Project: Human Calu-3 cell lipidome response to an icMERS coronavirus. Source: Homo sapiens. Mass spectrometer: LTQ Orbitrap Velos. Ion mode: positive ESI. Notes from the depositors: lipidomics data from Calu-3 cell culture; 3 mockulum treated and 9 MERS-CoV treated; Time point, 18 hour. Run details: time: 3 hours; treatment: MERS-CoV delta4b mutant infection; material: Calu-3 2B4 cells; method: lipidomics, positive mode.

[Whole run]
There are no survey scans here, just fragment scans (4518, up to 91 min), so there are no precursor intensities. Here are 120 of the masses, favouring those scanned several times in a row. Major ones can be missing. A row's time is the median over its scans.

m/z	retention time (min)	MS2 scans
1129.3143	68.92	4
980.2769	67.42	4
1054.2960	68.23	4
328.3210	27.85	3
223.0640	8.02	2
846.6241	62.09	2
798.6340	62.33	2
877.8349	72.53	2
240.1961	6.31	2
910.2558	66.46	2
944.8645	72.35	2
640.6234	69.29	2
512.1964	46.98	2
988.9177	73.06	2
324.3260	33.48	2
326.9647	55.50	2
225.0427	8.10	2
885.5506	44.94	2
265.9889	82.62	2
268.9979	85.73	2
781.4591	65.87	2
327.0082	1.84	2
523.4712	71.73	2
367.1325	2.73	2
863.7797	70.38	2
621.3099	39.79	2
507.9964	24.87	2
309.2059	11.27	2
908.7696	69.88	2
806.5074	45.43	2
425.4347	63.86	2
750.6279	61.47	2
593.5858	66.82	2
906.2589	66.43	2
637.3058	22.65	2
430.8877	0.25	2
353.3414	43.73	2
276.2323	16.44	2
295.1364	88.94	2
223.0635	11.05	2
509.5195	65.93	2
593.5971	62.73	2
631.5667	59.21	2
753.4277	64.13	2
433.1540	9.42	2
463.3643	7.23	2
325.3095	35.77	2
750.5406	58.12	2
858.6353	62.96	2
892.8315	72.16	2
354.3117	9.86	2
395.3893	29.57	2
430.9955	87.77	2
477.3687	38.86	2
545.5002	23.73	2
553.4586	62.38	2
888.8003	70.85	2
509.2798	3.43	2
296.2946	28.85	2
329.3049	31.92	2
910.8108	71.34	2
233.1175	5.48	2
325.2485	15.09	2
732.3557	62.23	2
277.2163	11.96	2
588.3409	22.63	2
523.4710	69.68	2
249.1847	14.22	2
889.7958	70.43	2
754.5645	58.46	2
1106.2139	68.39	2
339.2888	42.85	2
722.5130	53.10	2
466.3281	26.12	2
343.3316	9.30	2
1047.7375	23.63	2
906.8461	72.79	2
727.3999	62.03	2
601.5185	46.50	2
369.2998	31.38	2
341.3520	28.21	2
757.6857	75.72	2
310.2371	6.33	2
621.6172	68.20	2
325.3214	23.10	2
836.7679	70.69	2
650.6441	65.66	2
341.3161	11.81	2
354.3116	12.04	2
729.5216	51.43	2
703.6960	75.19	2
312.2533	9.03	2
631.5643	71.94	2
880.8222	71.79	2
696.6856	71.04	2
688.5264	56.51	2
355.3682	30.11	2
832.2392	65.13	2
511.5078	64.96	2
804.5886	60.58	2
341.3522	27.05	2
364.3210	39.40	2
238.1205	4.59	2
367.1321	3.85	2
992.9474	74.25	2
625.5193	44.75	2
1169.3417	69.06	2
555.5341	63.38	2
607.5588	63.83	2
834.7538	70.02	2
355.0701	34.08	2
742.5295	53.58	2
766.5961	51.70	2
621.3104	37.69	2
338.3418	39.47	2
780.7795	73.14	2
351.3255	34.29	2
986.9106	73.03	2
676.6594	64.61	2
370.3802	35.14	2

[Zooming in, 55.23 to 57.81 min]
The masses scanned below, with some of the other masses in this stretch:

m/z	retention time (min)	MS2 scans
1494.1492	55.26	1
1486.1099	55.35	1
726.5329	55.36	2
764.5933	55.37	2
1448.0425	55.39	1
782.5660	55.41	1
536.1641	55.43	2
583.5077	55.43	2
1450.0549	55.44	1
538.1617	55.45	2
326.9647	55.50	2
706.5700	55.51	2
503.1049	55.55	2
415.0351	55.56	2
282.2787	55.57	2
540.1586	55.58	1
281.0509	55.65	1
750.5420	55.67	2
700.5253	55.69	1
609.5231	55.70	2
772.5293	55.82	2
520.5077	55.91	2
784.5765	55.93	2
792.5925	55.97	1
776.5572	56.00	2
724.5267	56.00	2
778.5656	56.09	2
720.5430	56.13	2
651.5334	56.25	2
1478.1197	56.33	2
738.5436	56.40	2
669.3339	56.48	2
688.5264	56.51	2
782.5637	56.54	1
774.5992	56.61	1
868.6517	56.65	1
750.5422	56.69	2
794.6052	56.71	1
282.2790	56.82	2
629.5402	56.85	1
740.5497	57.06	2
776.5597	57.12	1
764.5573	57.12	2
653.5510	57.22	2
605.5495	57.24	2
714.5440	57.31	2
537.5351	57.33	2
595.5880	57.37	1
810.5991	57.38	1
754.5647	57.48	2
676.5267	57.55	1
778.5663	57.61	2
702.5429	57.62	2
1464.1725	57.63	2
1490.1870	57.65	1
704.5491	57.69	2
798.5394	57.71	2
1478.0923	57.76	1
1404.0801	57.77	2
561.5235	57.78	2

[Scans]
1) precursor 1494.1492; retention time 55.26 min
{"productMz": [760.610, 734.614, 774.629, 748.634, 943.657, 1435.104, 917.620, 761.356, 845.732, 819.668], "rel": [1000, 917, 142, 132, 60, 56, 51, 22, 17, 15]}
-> Best ion formula, uncertain: C80H164N2NaO16P2+. This ion alone may not settle the call. Some main peaks are unassigned, so the spectrum may be mixed.

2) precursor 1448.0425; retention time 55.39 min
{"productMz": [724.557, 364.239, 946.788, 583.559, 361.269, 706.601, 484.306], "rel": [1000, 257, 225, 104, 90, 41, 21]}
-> Best ion formula, uncertain: C82H149N2O14P2+. This ion alone may not settle the call. Some main peaks are unassigned, so the spectrum may be mixed.

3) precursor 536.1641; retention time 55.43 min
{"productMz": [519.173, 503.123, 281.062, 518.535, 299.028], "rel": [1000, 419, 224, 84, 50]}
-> Reads as siloxane background ion. This scan alone may not settle the call. Estimated probability 0.93.

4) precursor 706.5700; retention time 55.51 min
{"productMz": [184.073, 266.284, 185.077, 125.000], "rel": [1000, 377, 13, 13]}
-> Probably PC O-31:0, C39H80NO7P, as [M+H]+. Estimated probability 0.72.
Fragment ions:
  184.073 C5H15NO4P+
  266.284 C18H36N+

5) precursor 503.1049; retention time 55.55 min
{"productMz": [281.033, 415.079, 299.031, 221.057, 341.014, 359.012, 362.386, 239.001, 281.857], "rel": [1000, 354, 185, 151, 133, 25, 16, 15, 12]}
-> Probably not a sample metabolite as such: nickel adduct ion, NiC15H31N3O10S+. Estimated probability 0.60.

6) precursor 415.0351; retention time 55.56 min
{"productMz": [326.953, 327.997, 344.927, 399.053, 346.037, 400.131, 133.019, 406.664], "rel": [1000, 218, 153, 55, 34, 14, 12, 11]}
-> Reads as inorganic or metal-containing ion. Estimated probability 0.80.

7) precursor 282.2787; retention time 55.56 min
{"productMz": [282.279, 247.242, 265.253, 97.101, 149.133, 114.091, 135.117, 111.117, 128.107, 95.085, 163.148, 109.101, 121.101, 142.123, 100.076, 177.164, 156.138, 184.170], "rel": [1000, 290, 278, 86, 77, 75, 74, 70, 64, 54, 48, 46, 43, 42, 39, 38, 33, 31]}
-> Tentatively the lipid FA 18:1 amide (C18H35NO, [M+H]+). Estimated probability 0.61.
Fragment ions:
  95.085 C7H11+
  97.101 C7H13+
  100.076 C5H10NO+
  109.101 C8H13+
  111.117 C8H15+
  114.091 C6H12NO+
  121.101 C9H13+
  128.107 C7H14NO+
  135.117 C10H15+
  142.123 C8H16NO+
  149.133 C11H17+
  156.138 C9H18NO+
  184.170 C11H22NO+ loss of C7H14
  247.242 C18H31+ loss of H2O + NH3
  265.253 C18H33O+ loss of NH3
  282.279 C18H36NO+ (precursor)

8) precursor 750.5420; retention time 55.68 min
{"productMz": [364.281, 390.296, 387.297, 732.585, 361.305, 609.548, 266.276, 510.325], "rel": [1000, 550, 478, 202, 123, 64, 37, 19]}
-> Best ion formula, uncertain: C43H77NO7P+. This scan alone may not settle the call.

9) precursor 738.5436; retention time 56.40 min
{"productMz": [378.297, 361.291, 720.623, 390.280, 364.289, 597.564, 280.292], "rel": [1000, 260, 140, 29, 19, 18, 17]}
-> Ion formula C42H77NO7P+; adduct and structure open. This scan alone may not settle the call.

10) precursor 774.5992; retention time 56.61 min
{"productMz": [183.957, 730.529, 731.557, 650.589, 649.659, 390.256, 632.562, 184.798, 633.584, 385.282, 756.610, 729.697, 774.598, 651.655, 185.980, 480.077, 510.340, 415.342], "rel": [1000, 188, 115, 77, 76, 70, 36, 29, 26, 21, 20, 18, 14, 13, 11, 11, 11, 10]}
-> Best ion formula, uncertain: C43H85NO8P+.

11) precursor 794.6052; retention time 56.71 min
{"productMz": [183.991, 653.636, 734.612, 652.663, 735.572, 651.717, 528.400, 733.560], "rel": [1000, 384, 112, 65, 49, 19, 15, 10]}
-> Best ion formula, uncertain: C46H85NO7P+. This scan alone may not settle the call.

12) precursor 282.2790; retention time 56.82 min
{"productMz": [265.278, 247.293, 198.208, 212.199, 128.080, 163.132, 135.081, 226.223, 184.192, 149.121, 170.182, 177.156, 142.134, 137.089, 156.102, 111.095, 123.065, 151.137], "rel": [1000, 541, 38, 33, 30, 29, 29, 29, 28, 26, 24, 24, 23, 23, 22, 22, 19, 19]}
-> Ion formula C18H36NO+; adduct and structure open. This scan alone may not settle the call.

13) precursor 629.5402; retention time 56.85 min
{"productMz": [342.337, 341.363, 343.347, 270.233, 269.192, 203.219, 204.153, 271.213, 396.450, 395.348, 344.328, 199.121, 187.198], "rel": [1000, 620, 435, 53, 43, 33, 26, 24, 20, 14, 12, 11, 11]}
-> Best ion formula, uncertain: C41H71O4+. What was isolated is the M+2 isotope of that ion.

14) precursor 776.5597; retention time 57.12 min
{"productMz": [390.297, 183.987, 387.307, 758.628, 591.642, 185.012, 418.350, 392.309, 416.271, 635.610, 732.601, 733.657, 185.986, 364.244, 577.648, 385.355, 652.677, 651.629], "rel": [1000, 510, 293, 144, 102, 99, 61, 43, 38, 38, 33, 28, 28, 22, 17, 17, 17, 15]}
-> Best ion formula, uncertain: C45H79NO7P+. This scan alone may not settle the call.

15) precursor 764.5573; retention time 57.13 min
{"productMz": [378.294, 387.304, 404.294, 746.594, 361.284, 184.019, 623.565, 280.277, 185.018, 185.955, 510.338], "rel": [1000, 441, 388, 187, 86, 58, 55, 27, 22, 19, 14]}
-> Best ion formula, uncertain: C44H79NO7P+. Estimated probability 0.65.
Fragment ions:
  404.294 C28H38NO+

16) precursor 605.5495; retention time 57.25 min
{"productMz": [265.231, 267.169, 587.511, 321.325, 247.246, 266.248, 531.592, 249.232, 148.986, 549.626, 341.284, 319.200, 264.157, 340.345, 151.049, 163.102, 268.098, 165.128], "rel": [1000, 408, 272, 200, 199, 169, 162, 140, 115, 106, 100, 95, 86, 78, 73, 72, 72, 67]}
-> Ion formula C39H73O4+; adduct and structure open. This scan alone may not settle the call.

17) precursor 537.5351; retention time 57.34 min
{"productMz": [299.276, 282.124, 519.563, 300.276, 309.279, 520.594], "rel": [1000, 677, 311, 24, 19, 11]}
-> Ion formula C34H69N2O2+; adduct and structure open. This scan alone may not settle the call. Some main peaks are unassigned, so the spectrum may be mixed.

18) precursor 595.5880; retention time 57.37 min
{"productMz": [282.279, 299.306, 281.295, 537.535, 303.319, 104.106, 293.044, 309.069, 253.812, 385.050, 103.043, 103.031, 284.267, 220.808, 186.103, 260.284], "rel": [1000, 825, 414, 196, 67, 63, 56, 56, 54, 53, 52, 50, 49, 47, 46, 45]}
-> Formula candidates: C36H75N4O2+, score 0.41.

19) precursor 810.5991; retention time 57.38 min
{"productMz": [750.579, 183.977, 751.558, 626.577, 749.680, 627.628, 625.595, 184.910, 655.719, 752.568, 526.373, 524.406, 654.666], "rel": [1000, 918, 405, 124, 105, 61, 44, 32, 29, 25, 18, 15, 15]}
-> Tentatively the lipid PC 38:4 (C46H84NO8P, [M+H]+). This scan alone may not settle the call. Estimated probability 0.53.
Fragment ions:
  750.579 C44H81NO6P+ loss of C2H4O2

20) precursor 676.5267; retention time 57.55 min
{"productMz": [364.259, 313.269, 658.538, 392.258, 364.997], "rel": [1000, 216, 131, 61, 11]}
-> Ion formula C37H75NO7P+; adduct and structure open. This scan alone may not settle the call.

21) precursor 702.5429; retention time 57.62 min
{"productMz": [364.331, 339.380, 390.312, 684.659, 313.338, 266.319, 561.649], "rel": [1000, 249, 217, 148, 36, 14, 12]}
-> Best ion formula, uncertain: C39H77NO7P+. This scan alone may not settle the call.

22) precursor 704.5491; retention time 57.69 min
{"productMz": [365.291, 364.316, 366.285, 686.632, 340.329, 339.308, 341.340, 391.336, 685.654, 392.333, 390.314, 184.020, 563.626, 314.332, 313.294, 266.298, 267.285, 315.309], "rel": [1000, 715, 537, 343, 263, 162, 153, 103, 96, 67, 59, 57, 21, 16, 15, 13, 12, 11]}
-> Best ion formula, uncertain: C39H77NO7P+. What was isolated is the M+2 isotope of that ion.

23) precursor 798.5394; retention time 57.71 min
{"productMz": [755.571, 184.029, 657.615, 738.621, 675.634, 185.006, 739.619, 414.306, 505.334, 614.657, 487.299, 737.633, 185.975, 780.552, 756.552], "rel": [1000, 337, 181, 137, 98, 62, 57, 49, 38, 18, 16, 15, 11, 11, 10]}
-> Best ion formula, uncertain: C45H78NNaO7P+. This scan alone may not settle the call.

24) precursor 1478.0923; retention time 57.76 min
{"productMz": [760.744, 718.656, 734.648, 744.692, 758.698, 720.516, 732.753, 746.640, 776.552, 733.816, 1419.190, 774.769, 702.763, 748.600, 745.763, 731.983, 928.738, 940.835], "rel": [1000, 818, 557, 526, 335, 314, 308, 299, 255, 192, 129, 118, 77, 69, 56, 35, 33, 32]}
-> Best ion formula, uncertain: C82H156N2NaO14P2+. This ion alone may not settle the call. Some main peaks are unassigned, so the spectrum may be mixed.

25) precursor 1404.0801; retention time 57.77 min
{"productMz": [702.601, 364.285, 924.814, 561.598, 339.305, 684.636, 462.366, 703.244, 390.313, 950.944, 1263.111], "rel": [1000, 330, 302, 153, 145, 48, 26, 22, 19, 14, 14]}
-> Best ion formula, uncertain: C78H153N2O14P2+. This ion alone may not settle the call. Some main peaks are unassigned, so the spectrum may be mixed.

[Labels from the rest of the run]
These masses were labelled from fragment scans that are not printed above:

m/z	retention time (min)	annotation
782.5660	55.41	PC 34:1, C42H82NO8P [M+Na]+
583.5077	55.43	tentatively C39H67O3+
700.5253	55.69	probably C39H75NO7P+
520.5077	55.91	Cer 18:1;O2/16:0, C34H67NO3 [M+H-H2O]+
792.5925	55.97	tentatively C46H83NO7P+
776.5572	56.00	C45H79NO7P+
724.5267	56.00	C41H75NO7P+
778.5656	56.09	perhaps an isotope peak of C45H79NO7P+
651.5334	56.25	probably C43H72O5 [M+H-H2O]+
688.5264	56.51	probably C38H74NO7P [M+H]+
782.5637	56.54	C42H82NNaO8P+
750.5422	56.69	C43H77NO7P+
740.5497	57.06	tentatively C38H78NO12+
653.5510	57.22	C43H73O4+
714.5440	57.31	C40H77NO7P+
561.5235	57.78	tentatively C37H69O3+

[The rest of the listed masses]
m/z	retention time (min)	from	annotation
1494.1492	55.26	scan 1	tentatively C80H164N2NaO16P2+ (the spectrum may be mixed)
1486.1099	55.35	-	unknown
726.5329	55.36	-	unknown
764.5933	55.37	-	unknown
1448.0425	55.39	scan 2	tentatively C82H149N2O14P2+ (the spectrum may be mixed)
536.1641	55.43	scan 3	probably a siloxane background ion
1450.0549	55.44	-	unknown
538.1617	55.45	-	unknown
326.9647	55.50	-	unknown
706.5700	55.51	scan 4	likely PC O-31:0, C39H80NO7P [M+H]+
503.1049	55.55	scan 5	probably a nickel adduct ion
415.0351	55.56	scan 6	probably an inorganic or metal-containing ion
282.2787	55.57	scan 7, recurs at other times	tentatively FA 18:1 amide, C18H35NO [M+H]+, usually a lab contaminant (perhaps background, or a peak's tail)
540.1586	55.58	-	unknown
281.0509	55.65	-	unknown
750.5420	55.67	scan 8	tentatively C43H77NO7P+
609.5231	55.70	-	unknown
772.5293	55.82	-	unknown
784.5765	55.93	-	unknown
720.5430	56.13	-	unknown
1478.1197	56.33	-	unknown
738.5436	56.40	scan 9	probably C42H77NO7P+
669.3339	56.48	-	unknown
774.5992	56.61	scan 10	tentatively C43H85NO8P+
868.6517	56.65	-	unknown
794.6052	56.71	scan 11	tentatively C46H85NO7P+
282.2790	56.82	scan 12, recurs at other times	probably C18H36NO+ (perhaps background, or a peak's tail)
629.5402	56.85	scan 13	perhaps an isotope peak of C41H71O4+
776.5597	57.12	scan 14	tentatively C45H79NO7P+
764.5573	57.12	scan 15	tentatively C44H79NO7P+
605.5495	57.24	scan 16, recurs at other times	probably C39H73O4+ (perhaps background, or a peak's tail)
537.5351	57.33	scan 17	probably C34H69N2O2+ (the spectrum may be mixed)
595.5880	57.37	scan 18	unknown
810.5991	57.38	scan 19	tentatively PC 38:4, C46H84NO8P [M+H]+
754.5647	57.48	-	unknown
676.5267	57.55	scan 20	probably C37H75NO7P+
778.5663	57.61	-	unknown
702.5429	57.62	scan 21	tentatively C39H77NO7P+
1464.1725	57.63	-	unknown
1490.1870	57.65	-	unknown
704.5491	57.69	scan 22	perhaps an isotope peak of C39H77NO7P+
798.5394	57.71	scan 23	tentatively C45H78NNaO7P+
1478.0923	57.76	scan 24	tentatively C82H156N2NaO14P2+ (the spectrum may be mixed)
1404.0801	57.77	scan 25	tentatively C78H153N2O14P2+ (the spectrum may be mixed)